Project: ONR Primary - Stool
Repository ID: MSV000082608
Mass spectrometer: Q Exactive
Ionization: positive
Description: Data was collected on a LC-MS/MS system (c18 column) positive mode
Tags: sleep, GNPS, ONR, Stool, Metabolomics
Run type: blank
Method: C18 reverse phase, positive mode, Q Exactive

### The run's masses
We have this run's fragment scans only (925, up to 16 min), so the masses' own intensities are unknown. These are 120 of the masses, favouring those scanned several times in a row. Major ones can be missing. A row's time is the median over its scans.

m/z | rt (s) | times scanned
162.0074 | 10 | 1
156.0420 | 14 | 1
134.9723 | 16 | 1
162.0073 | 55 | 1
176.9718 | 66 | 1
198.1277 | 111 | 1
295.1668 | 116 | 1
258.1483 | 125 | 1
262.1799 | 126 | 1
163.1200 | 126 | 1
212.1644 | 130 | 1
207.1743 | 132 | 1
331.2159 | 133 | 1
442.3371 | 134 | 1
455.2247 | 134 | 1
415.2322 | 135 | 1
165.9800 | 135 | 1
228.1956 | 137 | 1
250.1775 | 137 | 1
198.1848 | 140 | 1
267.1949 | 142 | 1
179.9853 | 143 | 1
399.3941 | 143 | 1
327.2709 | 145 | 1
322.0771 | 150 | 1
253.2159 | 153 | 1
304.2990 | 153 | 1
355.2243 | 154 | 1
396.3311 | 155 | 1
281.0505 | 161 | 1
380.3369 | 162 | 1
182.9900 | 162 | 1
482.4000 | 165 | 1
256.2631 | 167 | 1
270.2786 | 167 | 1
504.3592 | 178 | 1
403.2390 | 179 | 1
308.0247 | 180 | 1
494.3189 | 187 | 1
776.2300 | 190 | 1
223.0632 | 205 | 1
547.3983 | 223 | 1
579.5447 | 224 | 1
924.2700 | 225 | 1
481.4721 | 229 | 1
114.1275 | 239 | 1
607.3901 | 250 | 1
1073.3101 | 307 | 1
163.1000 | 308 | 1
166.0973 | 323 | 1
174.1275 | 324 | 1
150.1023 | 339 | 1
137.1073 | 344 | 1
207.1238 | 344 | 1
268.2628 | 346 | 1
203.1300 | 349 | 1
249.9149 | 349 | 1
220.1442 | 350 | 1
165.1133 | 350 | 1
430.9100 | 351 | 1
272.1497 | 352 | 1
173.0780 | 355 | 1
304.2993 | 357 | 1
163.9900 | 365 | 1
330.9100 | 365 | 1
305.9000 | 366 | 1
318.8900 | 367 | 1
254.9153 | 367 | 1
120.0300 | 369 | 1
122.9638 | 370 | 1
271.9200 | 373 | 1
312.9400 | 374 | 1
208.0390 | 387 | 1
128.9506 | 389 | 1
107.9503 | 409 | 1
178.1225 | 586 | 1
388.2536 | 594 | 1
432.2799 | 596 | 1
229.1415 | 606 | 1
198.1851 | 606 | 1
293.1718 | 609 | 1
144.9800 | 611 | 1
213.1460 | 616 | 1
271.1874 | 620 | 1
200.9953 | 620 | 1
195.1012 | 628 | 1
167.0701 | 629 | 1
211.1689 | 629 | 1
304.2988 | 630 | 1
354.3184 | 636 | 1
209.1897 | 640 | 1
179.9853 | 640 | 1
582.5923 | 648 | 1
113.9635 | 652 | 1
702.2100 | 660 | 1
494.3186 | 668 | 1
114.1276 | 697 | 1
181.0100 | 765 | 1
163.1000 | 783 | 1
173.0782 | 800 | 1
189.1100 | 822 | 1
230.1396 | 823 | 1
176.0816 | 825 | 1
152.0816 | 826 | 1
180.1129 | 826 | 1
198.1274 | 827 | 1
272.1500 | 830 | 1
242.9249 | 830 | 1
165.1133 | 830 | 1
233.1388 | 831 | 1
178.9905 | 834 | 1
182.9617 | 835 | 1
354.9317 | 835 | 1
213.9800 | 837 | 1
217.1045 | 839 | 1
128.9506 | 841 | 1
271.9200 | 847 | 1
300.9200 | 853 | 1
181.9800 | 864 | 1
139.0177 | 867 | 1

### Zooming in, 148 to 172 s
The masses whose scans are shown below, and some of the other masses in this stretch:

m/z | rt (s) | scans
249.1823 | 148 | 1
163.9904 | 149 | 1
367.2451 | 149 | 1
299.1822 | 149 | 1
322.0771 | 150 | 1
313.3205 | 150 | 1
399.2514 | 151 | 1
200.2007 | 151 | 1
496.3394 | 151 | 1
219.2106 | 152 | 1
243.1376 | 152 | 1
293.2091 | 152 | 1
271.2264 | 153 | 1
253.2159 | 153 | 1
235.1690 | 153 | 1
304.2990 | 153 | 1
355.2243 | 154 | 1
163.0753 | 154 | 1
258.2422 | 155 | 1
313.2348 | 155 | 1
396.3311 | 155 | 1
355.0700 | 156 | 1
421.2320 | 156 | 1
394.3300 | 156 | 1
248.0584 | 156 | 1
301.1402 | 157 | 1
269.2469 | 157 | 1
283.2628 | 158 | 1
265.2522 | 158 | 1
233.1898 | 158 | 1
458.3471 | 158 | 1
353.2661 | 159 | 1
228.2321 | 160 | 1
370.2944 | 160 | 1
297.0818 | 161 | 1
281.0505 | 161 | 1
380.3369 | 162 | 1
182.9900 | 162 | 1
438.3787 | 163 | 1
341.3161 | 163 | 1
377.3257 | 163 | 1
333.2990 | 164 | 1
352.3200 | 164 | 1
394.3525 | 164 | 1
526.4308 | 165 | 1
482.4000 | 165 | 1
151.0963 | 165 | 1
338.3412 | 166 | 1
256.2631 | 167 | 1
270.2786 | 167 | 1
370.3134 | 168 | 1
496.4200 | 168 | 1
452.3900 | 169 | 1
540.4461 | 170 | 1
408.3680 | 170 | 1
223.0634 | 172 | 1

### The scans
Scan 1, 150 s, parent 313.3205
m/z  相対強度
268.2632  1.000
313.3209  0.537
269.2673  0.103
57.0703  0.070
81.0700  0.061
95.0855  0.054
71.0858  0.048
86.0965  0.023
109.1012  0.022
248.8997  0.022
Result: [M+H]+ of C19H40N2O; probably N-[3-(dimethylamino)propyl]tetradecanamide, CCCCCCCCCCCCCC(=O)NCCCN(C)C or a near isomer. Likely class: Fatty Acyls.
Peaks: 313.3209 C19H41N2O+ (precursor) | 268.2632 C17H34NO+ | 95.0855 C7H11+ | 81.0700 C6H9+ | 71.0858 C5H11+ | 57.0703 C4H9+

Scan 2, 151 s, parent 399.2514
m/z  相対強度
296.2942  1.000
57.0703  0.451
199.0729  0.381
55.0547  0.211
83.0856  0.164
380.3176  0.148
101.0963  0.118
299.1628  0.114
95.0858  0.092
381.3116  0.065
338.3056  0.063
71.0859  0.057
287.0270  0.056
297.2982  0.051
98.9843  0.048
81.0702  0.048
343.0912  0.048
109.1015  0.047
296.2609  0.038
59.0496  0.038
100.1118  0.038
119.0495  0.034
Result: [M+H]+ of C18H39O7P, probably Tri(butoxyethyl)phosphate, CCCCOCCOP(=O)(OCCOCCCC)OCCOCCCC. Likely class: Organic phosphoric acids and derivatives.
Peaks: 299.1628 C12H28O6P+ from *OP(=O)(OCCOCCCC)OCCOCCCC | 199.0729 C6H16O5P+ | 109.1015 C8H13+ | 101.0963 C6H13O+ from *CCOCCCC | 98.9843 H4O4P+ | 95.0858 C7H11+ | 83.0856 C6H11+ | 81.0702 C6H9+ | 71.0859 C5H11+ | 57.0703 C4H9+ from *CCCC | 55.0547 C4H7+
Possible structures for C18H39O7P [M+H]+ (probability): Tri(butoxyethyl)phosphate, CCCCOCCOP(=O)(OCCOCCCC)OCCOCCCC 0.78 | tris[2-(2-methylpropoxy)ethyl] phosphate, CC(C)COCCOP(=O)(OCCOCC(C)C)OCCOCC(C)C 0.05 | not listed 0.17

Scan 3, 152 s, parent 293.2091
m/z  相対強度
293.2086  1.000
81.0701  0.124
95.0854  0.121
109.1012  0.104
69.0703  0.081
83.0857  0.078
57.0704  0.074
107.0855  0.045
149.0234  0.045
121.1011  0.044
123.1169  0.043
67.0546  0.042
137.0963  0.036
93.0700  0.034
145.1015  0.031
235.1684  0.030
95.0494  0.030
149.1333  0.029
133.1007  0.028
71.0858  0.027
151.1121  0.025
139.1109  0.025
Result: Ion formula C16H30NaO3+; adduct and structure open. Another ion of the same compound would help confirm this.
Peaks: 293.2086 C16H30NaO3+ (precursor) | 151.1121 C10H15O+ | 149.1333 C11H17+ | 145.1015 C11H13+ | 139.1109 C9H15O+ | 137.0963 C9H13O+ | 133.1007 C10H13+ | 123.1169 C9H15+ | 121.1011 C9H13+ | 109.1012 C8H13+ | 107.0855 C8H11+ | 95.0854 C7H11+ | 95.0494 C6H7O+ | 93.0700 C7H9+ | 83.0857 C6H11+ | 81.0701 C6H9+ | 71.0858 C5H11+ | 69.0703 C5H9+ | 67.0546 C5H7+ | 57.0704 C4H9+

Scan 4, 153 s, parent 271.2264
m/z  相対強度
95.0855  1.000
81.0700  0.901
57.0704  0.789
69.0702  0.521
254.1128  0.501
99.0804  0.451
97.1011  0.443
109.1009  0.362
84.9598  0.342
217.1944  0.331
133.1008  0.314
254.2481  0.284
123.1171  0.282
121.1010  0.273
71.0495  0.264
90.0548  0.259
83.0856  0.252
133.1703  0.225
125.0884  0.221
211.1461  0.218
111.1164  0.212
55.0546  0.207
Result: Ion formula C16H31O3+; adduct and structure open.
Peaks: 217.1944 C16H25+ | 133.1008 C10H13+ | 123.1171 C9H15+ | 121.1010 C9H13+ | 111.1164 C8H15+ | 109.1009 C8H13+ | 99.0804 C6H11O+ | 97.1011 C7H13+ | 95.0855 C7H11+ | 83.0856 C6H11+ | 81.0700 C6H9+ | 71.0495 C4H7O+ | 69.0702 C5H9+ | 57.0704 C4H9+ | 55.0546 C4H7+

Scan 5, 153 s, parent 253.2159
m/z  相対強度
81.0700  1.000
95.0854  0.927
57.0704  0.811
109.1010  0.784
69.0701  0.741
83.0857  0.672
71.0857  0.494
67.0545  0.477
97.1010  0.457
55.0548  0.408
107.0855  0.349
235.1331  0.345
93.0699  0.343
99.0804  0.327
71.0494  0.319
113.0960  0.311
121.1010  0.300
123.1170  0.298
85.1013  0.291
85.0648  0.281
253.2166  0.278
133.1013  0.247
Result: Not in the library, but it fragments like FA 18:1 offset by -30.0470 = -C2H6. So [M+H]+ of C16H28O2. The formula is firmer than the structure.
Peaks: 253.2166 C16H29O2+ (precursor) | 133.1013 C10H13+ | 123.1170 C9H15+ | 121.1010 C9H13+ | 113.0960 C7H13O+ | 109.1010 C8H13+ | 107.0855 C8H11+ | 99.0804 C6H11O+ | 97.1010 C7H13+ | 95.0854 C7H11+ | 93.0699 C7H9+ | 85.1013 C6H13+ | 85.0648 C5H9O+ | 83.0857 C6H11+ | 81.0700 C6H9+ | 71.0857 C5H11+ | 71.0494 C4H7O+ | 69.0701 C5H9+ | 67.0545 C5H7+ | 57.0704 C4H9+ | 55.0548 C4H7+

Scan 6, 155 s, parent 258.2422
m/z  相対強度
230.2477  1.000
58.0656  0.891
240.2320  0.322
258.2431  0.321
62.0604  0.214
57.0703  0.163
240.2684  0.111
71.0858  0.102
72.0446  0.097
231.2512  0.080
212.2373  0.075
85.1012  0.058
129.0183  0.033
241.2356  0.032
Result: Ion C15H32NO2+, likely [M+H]+ of C15H31NO2; structure open.
Peaks: 258.2431 C15H32NO2+ (precursor) | 240.2320 C15H30NO+ | 230.2477 C14H32NO+ | 212.2373 C14H30N+ | 85.1012 C6H13+ | 72.0446 C3H6NO+ | 71.0858 C5H11+ | 62.0604 C2H8NO+ | 58.0656 C3H8N+ | 57.0703 C4H9+
Possible structures for C15H31NO2 [M+H]+ (probability): CCCCCCCCCCCCN(C=O)CCO (in silico) 0.20 | not listed 0.80

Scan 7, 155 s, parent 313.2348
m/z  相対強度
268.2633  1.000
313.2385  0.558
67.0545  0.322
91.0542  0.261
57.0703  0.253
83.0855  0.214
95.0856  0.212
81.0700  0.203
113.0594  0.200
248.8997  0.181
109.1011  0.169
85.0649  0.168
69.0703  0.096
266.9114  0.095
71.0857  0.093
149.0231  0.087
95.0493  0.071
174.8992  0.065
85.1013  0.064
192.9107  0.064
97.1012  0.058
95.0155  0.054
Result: No confident match or formula.

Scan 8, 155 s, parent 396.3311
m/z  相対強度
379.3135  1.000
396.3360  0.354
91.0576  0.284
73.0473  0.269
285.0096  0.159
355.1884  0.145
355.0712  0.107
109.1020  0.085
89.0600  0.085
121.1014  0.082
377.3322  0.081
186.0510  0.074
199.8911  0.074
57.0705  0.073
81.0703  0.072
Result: Unknown.

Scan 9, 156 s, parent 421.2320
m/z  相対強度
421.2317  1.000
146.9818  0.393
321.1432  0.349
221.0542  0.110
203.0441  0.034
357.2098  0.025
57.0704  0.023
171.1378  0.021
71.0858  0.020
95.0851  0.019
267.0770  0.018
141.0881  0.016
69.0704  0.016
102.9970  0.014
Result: Appears at about the same time as scan 2, and the two masses fit one molecule, C18H39O7P, as [M+H]+ there and [M+Na]+ here. [M+Na]+ of Tri(butoxyethyl)phosphate (C18H39O7P); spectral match. CCCCOCCOP(=O)(OCCOCCCC)OCCOCCCC. Compound class: Organic acids and derivatives > Organic phosphoric acids and derivatives.
Peaks: 421.2317 C18H39NaO7P+ (precursor) | 321.1432 C12H27NaO6P+ | 221.0542 C6H15NaO5P+ | 203.0441 C6H13NaO4P+ | 146.9818 C2H5NaO4P+ | 141.0881 C6H14NaO2+

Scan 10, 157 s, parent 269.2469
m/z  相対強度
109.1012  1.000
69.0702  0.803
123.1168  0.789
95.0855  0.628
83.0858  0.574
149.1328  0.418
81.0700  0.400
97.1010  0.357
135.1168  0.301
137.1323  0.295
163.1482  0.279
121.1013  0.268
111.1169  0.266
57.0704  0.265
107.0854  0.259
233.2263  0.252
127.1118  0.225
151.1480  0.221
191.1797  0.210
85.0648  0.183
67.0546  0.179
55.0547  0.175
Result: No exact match. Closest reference: FA 16:1 ([M+H]+ 255.2319), shifted by +14.0157 (+CH2). Formula C17H32O2, [M+H]+. Reads as one more CH2 (methylated form or homolog). The scaffold is a hypothesis.
Peaks: 191.1797 C14H23+ | 151.1480 C11H19+ | 137.1323 C10H17+ | 135.1168 C10H15+ | 127.1118 C8H15O+ | 123.1168 C9H15+ | 121.1013 C9H13+ | 111.1169 C8H15+ | 109.1012 C8H13+ | 107.0854 C8H11+ | 97.1010 C7H13+ | 95.0855 C7H11+ | 85.0648 C5H9O+ | 83.0858 C6H11+ | 81.0700 C6H9+ | 69.0702 C5H9+ | 67.0546 C5H7+ | 57.0704 C4H9+ | 55.0547 C4H7+

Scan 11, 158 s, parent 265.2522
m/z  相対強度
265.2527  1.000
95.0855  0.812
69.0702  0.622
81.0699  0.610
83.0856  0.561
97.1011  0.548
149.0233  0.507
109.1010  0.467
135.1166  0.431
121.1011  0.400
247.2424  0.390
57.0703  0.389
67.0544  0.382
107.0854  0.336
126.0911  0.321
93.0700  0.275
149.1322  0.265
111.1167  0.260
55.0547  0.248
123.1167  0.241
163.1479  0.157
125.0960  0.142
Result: FA 18:1, C18H34O2, [M+H-H2O]+ (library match). Class: fatty acid.
Peaks: 265.2527 C18H33O+ (precursor) | 247.2424 C18H31+ | 163.1479 C12H19+ | 149.1322 C11H17+ | 135.1166 C10H15+ | 125.0960 C8H13O+ | 123.1167 C9H15+ | 121.1011 C9H13+ | 111.1167 C8H15+ | 109.1010 C8H13+ | 107.0854 C8H11+ | 97.1011 C7H13+ | 95.0855 C7H11+ | 93.0700 C7H9+ | 83.0856 C6H11+ | 81.0699 C6H9+ | 69.0702 C5H9+ | 67.0544 C5H7+ | 57.0703 C4H9+ | 55.0547 C4H7+

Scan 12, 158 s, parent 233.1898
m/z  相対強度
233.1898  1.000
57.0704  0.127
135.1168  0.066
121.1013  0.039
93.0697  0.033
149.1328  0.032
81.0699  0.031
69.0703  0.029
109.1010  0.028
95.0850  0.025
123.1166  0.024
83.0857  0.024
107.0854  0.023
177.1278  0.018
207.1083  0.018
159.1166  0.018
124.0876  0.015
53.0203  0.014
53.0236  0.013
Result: Ion formula C16H25O+; adduct and structure open. Likely class: Prenol lipids.
Peaks: 233.1898 C16H25O+ (precursor) | 177.1278 C12H17O+ | 159.1166 C12H15+ | 149.1328 C11H17+ | 135.1168 C10H15+ | 123.1166 C9H15+ | 121.1013 C9H13+ | 109.1010 C8H13+ | 107.0854 C8H11+ | 95.0850 C7H11+ | 93.0697 C7H9+ | 83.0857 C6H11+ | 81.0699 C6H9+ | 69.0703 C5H9+ | 57.0704 C4H9+

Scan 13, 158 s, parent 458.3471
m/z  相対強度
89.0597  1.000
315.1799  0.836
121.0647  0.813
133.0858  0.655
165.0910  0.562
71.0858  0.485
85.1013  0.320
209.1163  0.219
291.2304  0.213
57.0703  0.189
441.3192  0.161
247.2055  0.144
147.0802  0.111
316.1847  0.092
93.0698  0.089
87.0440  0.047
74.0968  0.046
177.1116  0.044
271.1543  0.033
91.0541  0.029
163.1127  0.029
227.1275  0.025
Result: Ion C25H48NO6+, likely [M+NH4]+ of C25H44O6; structure open. Likely class: Benzene and substituted derivatives.
Peaks: 441.3192 C25H45O6+ | 315.1799 C16H27O6+ | 247.2055 C17H27O+ | 209.1163 C12H17O3+ | 165.0910 C10H13O2+ | 147.0802 C10H11O+ | 121.0647 C8H9O+ | 93.0698 C7H9+ | 87.0440 C4H7O2+ | 85.1013 C6H13+ | 71.0858 C5H11+ | 57.0703 C4H9+
Possible structures for C25H44O6 [M+NH4]+ (probability): CCCCCCC(C)(C)c1ccc(OCCOCCOCCOCCOCCO)cc1 0.28 | CCCCCCCCCc1ccc(OCCOCCOCCOCCOCCO)cc1 0.14 | not listed 0.58

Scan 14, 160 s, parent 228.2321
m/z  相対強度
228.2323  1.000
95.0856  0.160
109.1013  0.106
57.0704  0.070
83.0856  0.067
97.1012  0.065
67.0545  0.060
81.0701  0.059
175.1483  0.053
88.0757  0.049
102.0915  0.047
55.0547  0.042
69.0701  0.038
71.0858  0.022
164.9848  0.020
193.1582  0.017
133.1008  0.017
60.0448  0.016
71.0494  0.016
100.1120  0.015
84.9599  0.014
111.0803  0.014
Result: Ion C14H30NO+, likely [M+H]+ of C14H29NO; structure open.
Peaks: 228.2323 C14H30NO+ (precursor) | 111.0803 C7H11O+ | 109.1013 C8H13+ | 102.0915 C5H12NO+ | 100.1120 C6H14N+ | 97.1012 C7H13+ | 95.0856 C7H11+ | 88.0757 C4H10NO+ | 83.0856 C6H11+ | 81.0701 C6H9+ | 71.0858 C5H11+ | 71.0494 C4H7O+ | 69.0701 C5H9+ | 67.0545 C5H7+ | 60.0448 C2H6NO+ | 57.0704 C4H9+ | 55.0547 C4H7+

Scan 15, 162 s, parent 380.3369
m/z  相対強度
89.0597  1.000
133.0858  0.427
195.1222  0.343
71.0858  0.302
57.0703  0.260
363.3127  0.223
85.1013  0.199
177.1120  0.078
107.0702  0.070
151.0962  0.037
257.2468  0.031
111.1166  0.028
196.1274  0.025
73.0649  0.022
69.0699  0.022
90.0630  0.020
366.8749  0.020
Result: [M+NH4]+ of C20H42O5; probably 3,6,9,12-Tetraoxatetracosan-1-ol, CCCCCCCCCCCCOCCOCCOCCOCCO or a near isomer. Likely class: Organooxygen compounds.
Peaks: 195.1222 C8H19O5+ | 107.0702 C4H11O3+ | 85.1013 C6H13+ | 71.0858 C5H11+ | 57.0703 C4H9+

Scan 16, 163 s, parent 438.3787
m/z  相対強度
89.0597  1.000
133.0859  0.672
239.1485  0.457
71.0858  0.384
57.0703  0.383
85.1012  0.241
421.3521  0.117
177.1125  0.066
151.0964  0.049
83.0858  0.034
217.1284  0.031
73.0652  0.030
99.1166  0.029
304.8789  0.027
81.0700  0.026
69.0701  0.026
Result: Ion C23H52NO6+, likely [M+NH4]+ of C23H48O6; structure open.
Peaks: 421.3521 C23H49O6+ | 239.1485 C10H23O6+ | 151.0964 C6H15O4+ | 85.1012 C6H13+ | 71.0858 C5H11+ | 57.0703 C4H9+

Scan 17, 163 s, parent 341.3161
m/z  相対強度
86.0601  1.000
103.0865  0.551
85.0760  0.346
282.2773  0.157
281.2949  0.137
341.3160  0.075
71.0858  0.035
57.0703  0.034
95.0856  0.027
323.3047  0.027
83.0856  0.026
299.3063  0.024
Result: Ion C20H41N2O2+, likely [M+H]+ of C20H40N2O2; structure open.
Peaks: 341.3160 C20H41N2O2+ (precursor) | 281.2949 C18H37N2+ | 103.0865 C4H11N2O+ | 86.0601 C4H8NO+ | 85.0760 C4H9N2+
Possible structures for C20H40N2O2 [M+H]+ (probability): CCCCCCCCCCCCCCCC(=O)NCCNC(C)=O (in silico) 0.20 | not listed 0.80

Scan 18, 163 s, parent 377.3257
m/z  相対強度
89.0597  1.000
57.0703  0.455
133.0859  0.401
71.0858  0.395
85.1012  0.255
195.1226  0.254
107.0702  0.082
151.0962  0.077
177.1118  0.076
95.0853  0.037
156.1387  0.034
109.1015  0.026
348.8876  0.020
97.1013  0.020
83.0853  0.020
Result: Tentatively 2-[2-[2-(2-tridecoxyethoxy)ethoxy]ethoxy]ethanol, CCCCCCCCCCCCCOCCOCCOCCOCCO or a related isomer (C21H44O5, [M+H]+). Likely class: Organooxygen compounds.
Peaks: 195.1226 C8H19O5+ | 151.0962 C6H15O4+ | 107.0702 C4H11O3+ | 85.1012 C6H13+ | 71.0858 C5H11+ | 57.0703 C4H9+
Possible structures for C21H44O5 [M+H]+ (probability): 2-[2-[2-(2-tridecoxyethoxy)ethoxy]ethoxy]ethanol, CCCCCCCCCCCCCOCCOCCOCCOCCO 0.47 | not listed 0.53

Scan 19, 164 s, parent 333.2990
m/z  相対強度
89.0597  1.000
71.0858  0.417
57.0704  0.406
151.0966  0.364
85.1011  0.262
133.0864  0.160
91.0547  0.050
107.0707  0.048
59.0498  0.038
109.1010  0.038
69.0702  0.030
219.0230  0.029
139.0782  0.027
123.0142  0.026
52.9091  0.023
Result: Tentatively 2-[2-(2-tridecoxyethoxy)ethoxy]ethanol, CCCCCCCCCCCCCOCCOCCOCCO or a related isomer (C19H40O4, [M+H]+).
Peaks: 151.0966 C6H15O4+ | 107.0707 C4H11O3+ | 91.0547 C7H7+ | 85.1011 C6H13+ | 71.0858 C5H11+ | 57.0704 C4H9+

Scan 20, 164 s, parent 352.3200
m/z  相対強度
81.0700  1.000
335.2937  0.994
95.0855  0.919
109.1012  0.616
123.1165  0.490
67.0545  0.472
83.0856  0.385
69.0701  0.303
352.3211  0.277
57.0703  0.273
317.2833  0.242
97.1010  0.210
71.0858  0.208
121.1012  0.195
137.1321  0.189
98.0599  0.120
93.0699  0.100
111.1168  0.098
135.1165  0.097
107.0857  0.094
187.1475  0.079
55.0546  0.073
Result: A weak lead: FA 22:3, C22H38O2, [M+NH4]+.
Peaks: 352.3211 C22H42NO2+ (precursor) | 335.2937 C22H39O2+ | 317.2833 C22H37O+ | 187.1475 C14H19+ | 137.1321 C10H17+ | 135.1165 C10H15+ | 123.1165 C9H15+ | 121.1012 C9H13+ | 111.1168 C8H15+ | 109.1012 C8H13+ | 107.0857 C8H11+ | 97.1010 C7H13+ | 95.0855 C7H11+ | 93.0699 C7H9+ | 83.0856 C6H11+ | 81.0700 C6H9+ | 71.0858 C5H11+ | 69.0701 C5H9+ | 67.0545 C5H7+ | 57.0703 C4H9+ | 55.0546 C4H7+

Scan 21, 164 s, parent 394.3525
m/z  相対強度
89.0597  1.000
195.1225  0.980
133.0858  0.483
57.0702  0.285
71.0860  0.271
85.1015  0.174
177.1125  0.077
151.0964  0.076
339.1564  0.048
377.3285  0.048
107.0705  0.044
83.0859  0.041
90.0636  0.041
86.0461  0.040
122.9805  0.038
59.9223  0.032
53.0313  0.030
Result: Comes out with scan 18, and together they fit one molecule, C21H44O5, as [M+H]+ there and [M+NH4]+ here. So this ion is probably C21H48NO5+.
Peaks: 195.1225 C8H19O5+ | 151.0964 C6H15O4+ | 107.0705 C4H11O3+ | 85.1015 C6H13+ | 83.0859 C6H11+ | 71.0860 C5H11+ | 57.0702 C4H9+

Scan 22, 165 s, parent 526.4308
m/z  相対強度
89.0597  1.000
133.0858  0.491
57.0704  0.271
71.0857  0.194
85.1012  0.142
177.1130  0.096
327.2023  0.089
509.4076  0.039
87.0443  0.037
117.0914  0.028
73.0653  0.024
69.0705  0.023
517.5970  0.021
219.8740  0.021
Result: Tentatively CCCCCCCCCCCCCOCCOCCOCCOCCOCCOCCOCCO or a related isomer (C27H56O8, [M+NH4]+). Likely class: Organooxygen compounds.
Peaks: 327.2023 C14H31O8+ | 85.1012 C6H13+ | 71.0857 C5H11+ | 57.0704 C4H9+

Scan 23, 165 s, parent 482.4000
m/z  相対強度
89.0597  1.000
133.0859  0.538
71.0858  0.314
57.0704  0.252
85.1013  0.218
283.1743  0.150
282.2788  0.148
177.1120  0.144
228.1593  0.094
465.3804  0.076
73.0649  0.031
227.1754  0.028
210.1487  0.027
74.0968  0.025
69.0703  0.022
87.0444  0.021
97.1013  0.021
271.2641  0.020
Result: Not annotated.

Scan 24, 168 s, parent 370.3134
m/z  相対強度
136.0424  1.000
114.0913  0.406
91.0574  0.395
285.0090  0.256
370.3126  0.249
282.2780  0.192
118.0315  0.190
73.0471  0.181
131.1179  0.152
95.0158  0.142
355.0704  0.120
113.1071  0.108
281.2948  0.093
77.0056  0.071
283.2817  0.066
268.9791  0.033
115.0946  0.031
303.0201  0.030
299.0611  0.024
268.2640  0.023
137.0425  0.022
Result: No confident match or formula.

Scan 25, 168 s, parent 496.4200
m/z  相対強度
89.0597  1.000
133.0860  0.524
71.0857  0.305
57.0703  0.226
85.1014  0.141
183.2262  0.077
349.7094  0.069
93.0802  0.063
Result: Tentatively 3,6,9,12,15,18-Hexaoxadotriacontan-1-ol, CCCCCCCCCCCCCCOCCOCCOCCOCCOCCOCCO or a related isomer (C26H54O7, [M+NH4]+). Likely class: Organooxygen compounds.
Peaks: 85.1014 C6H13+ | 71.0857 C5H11+ | 57.0703 C4H9+
Possible structures for C26H54O7 [M+NH4]+ (probability): 3,6,9,12,15,18-Hexaoxadotriacontan-1-ol, CCCCCCCCCCCCCCOCCOCCOCCOCCOCCOCCO 0.35 | not listed 0.65

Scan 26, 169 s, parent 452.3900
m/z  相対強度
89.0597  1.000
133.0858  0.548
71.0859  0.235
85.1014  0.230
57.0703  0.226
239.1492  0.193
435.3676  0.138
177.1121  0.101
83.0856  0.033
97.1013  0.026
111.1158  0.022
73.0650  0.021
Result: No confident match or formula.

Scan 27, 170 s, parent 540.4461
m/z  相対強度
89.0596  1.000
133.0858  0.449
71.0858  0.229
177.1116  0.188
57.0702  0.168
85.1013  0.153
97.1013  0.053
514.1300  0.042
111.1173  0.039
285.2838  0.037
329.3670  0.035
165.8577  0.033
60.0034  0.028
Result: Tentatively CCCCCCCCCCCCCCOCCOCCOCCOCCOCCOCCOCCO or a related isomer (C28H58O8, [M+NH4]+). Likely class: Organooxygen compounds.
Peaks: 97.1013 C7H13+ | 85.1013 C6H13+ | 71.0858 C5H11+ | 57.0702 C4H9+

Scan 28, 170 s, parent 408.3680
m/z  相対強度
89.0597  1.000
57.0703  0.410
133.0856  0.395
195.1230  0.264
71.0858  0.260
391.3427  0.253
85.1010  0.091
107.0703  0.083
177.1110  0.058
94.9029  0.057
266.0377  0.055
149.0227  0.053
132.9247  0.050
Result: Tentatively 2-[2-[2-(2-tetradecoxyethoxy)ethoxy]ethoxy]ethanol, CCCCCCCCCCCCCCOCCOCCOCCOCCO or a related isomer (C22H46O5, [M+NH4]+). Likely class: Organooxygen compounds.
Peaks: 391.3427 C22H47O5+ | 195.1230 C8H19O5+ | 107.0703 C4H11O3+ | 85.1010 C6H13+ | 71.0858 C5H11+ | 57.0703 C4H9+

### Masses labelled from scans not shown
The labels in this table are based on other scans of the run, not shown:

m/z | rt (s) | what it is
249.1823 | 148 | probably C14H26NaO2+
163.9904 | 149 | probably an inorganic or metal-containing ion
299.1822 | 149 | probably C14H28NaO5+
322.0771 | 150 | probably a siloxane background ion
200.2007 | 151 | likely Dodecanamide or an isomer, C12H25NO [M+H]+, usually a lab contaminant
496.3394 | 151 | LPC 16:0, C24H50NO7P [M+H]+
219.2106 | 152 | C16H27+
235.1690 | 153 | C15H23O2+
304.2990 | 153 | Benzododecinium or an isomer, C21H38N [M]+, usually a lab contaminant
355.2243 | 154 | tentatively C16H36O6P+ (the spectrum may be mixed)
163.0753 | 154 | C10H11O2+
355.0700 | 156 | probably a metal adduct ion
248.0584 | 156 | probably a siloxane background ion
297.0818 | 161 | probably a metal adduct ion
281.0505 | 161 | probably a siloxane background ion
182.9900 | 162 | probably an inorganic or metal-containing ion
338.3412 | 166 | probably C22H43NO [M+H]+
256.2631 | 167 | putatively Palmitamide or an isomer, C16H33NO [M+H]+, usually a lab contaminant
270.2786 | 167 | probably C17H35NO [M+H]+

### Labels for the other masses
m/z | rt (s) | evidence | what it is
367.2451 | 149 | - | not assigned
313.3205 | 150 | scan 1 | likely N-[3-(dimethylamino)propyl]tetradecanamide or an isomer, C19H40N2O [M+H]+, usually a lab contaminant
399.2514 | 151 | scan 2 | likely Tri(butoxyethyl)phosphate, C18H39O7P [M+H]+, usually a lab contaminant
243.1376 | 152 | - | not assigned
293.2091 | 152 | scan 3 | probably C16H30NaO3+
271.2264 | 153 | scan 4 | C16H31O3+
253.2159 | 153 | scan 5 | probably C16H28O2 [M+H]+
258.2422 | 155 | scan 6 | probably C15H31NO2 [M+H]+
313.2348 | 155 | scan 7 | not assigned
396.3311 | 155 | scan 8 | not assigned
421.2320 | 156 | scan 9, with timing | probably [M+Na]+ of the molecule that gives 399.2514 (likely Tri(butoxyethyl)phosphate), usually a lab contaminant
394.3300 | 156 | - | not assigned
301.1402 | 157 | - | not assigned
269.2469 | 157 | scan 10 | probably C17H32O2 [M+H]+
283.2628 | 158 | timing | probably [M+H]+ of the molecule that gives 265.2522 (putatively FA 18:1)
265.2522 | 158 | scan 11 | putatively FA 18:1, C18H34O2 [M+H-H2O]+
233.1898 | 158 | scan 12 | C16H25O+
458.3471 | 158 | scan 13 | probably C25H44O6 [M+NH4]+
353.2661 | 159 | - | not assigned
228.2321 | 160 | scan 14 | probably C14H29NO [M+H]+
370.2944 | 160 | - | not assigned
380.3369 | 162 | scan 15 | likely 3,6,9,12-Tetraoxatetracosan-1-ol or an isomer, C20H42O5 [M+NH4]+, usually a lab contaminant
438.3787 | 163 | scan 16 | probably C23H48O6 [M+NH4]+
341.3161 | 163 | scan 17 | probably C20H40N2O2 [M+H]+
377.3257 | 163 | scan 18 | tentatively 2-[2-[2-(2-tridecoxyethoxy)ethoxy]ethoxy]ethanol or an isomer, C21H44O5 [M+H]+, usually a lab contaminant
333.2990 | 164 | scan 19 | tentatively 2-[2-(2-tridecoxyethoxy)ethoxy]ethanol or an isomer, C19H40O4 [M+H]+, usually a lab contaminant
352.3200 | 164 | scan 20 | tentatively FA 22:3, C22H38O2 [M+NH4]+
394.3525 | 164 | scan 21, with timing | probably [M+NH4]+ of the molecule that gives 377.3257 (C21H44O5), usually a lab contaminant
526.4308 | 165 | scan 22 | tentatively CCCCCCCCCCCCCOCCOCCOCCOCCOCCOCCOCCO or an isomer, C27H56O8 [M+NH4]+, usually a lab contaminant
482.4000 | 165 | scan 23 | not assigned
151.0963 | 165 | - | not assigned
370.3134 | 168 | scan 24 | not assigned
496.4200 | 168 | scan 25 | tentatively 3,6,9,12,15,18-Hexaoxadotriacontan-1-ol or an isomer, C26H54O7 [M+NH4]+, usually a lab contaminant
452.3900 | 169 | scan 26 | not assigned
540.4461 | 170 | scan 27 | tentatively CCCCCCCCCCCCCCOCCOCCOCCOCCOCCOCCOCCO or an isomer, C28H58O8 [M+NH4]+, usually a lab contaminant
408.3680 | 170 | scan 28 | tentatively 2-[2-[2-(2-tetradecoxyethoxy)ethoxy]ethoxy]ethanol or an isomer, C22H46O5 [M+NH4]+, usually a lab contaminant
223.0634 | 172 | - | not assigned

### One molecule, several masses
- At 151 s, 2 masses probably come from one molecule, likely Tri(butoxyethyl)phosphate (C18H39O7P), usually a lab contaminant: 399.2514 [M+H]+ and 421.2320 [M+Na]+.
- At 158 s, 2 masses probably come from one molecule, putatively FA 18:1 (C18H34O2): 265.2522 [M+H-H2O]+ and 283.2628 [M+H]+.
- At 163 s, 2 masses probably come from one molecule, tentatively 2-[2-[2-(2-tridecoxyethoxy)ethoxy]ethoxy]ethanol or an isomer (C21H44O5), usually a lab contaminant: 377.3257 [M+H]+ and 394.3525 [M+NH4]+.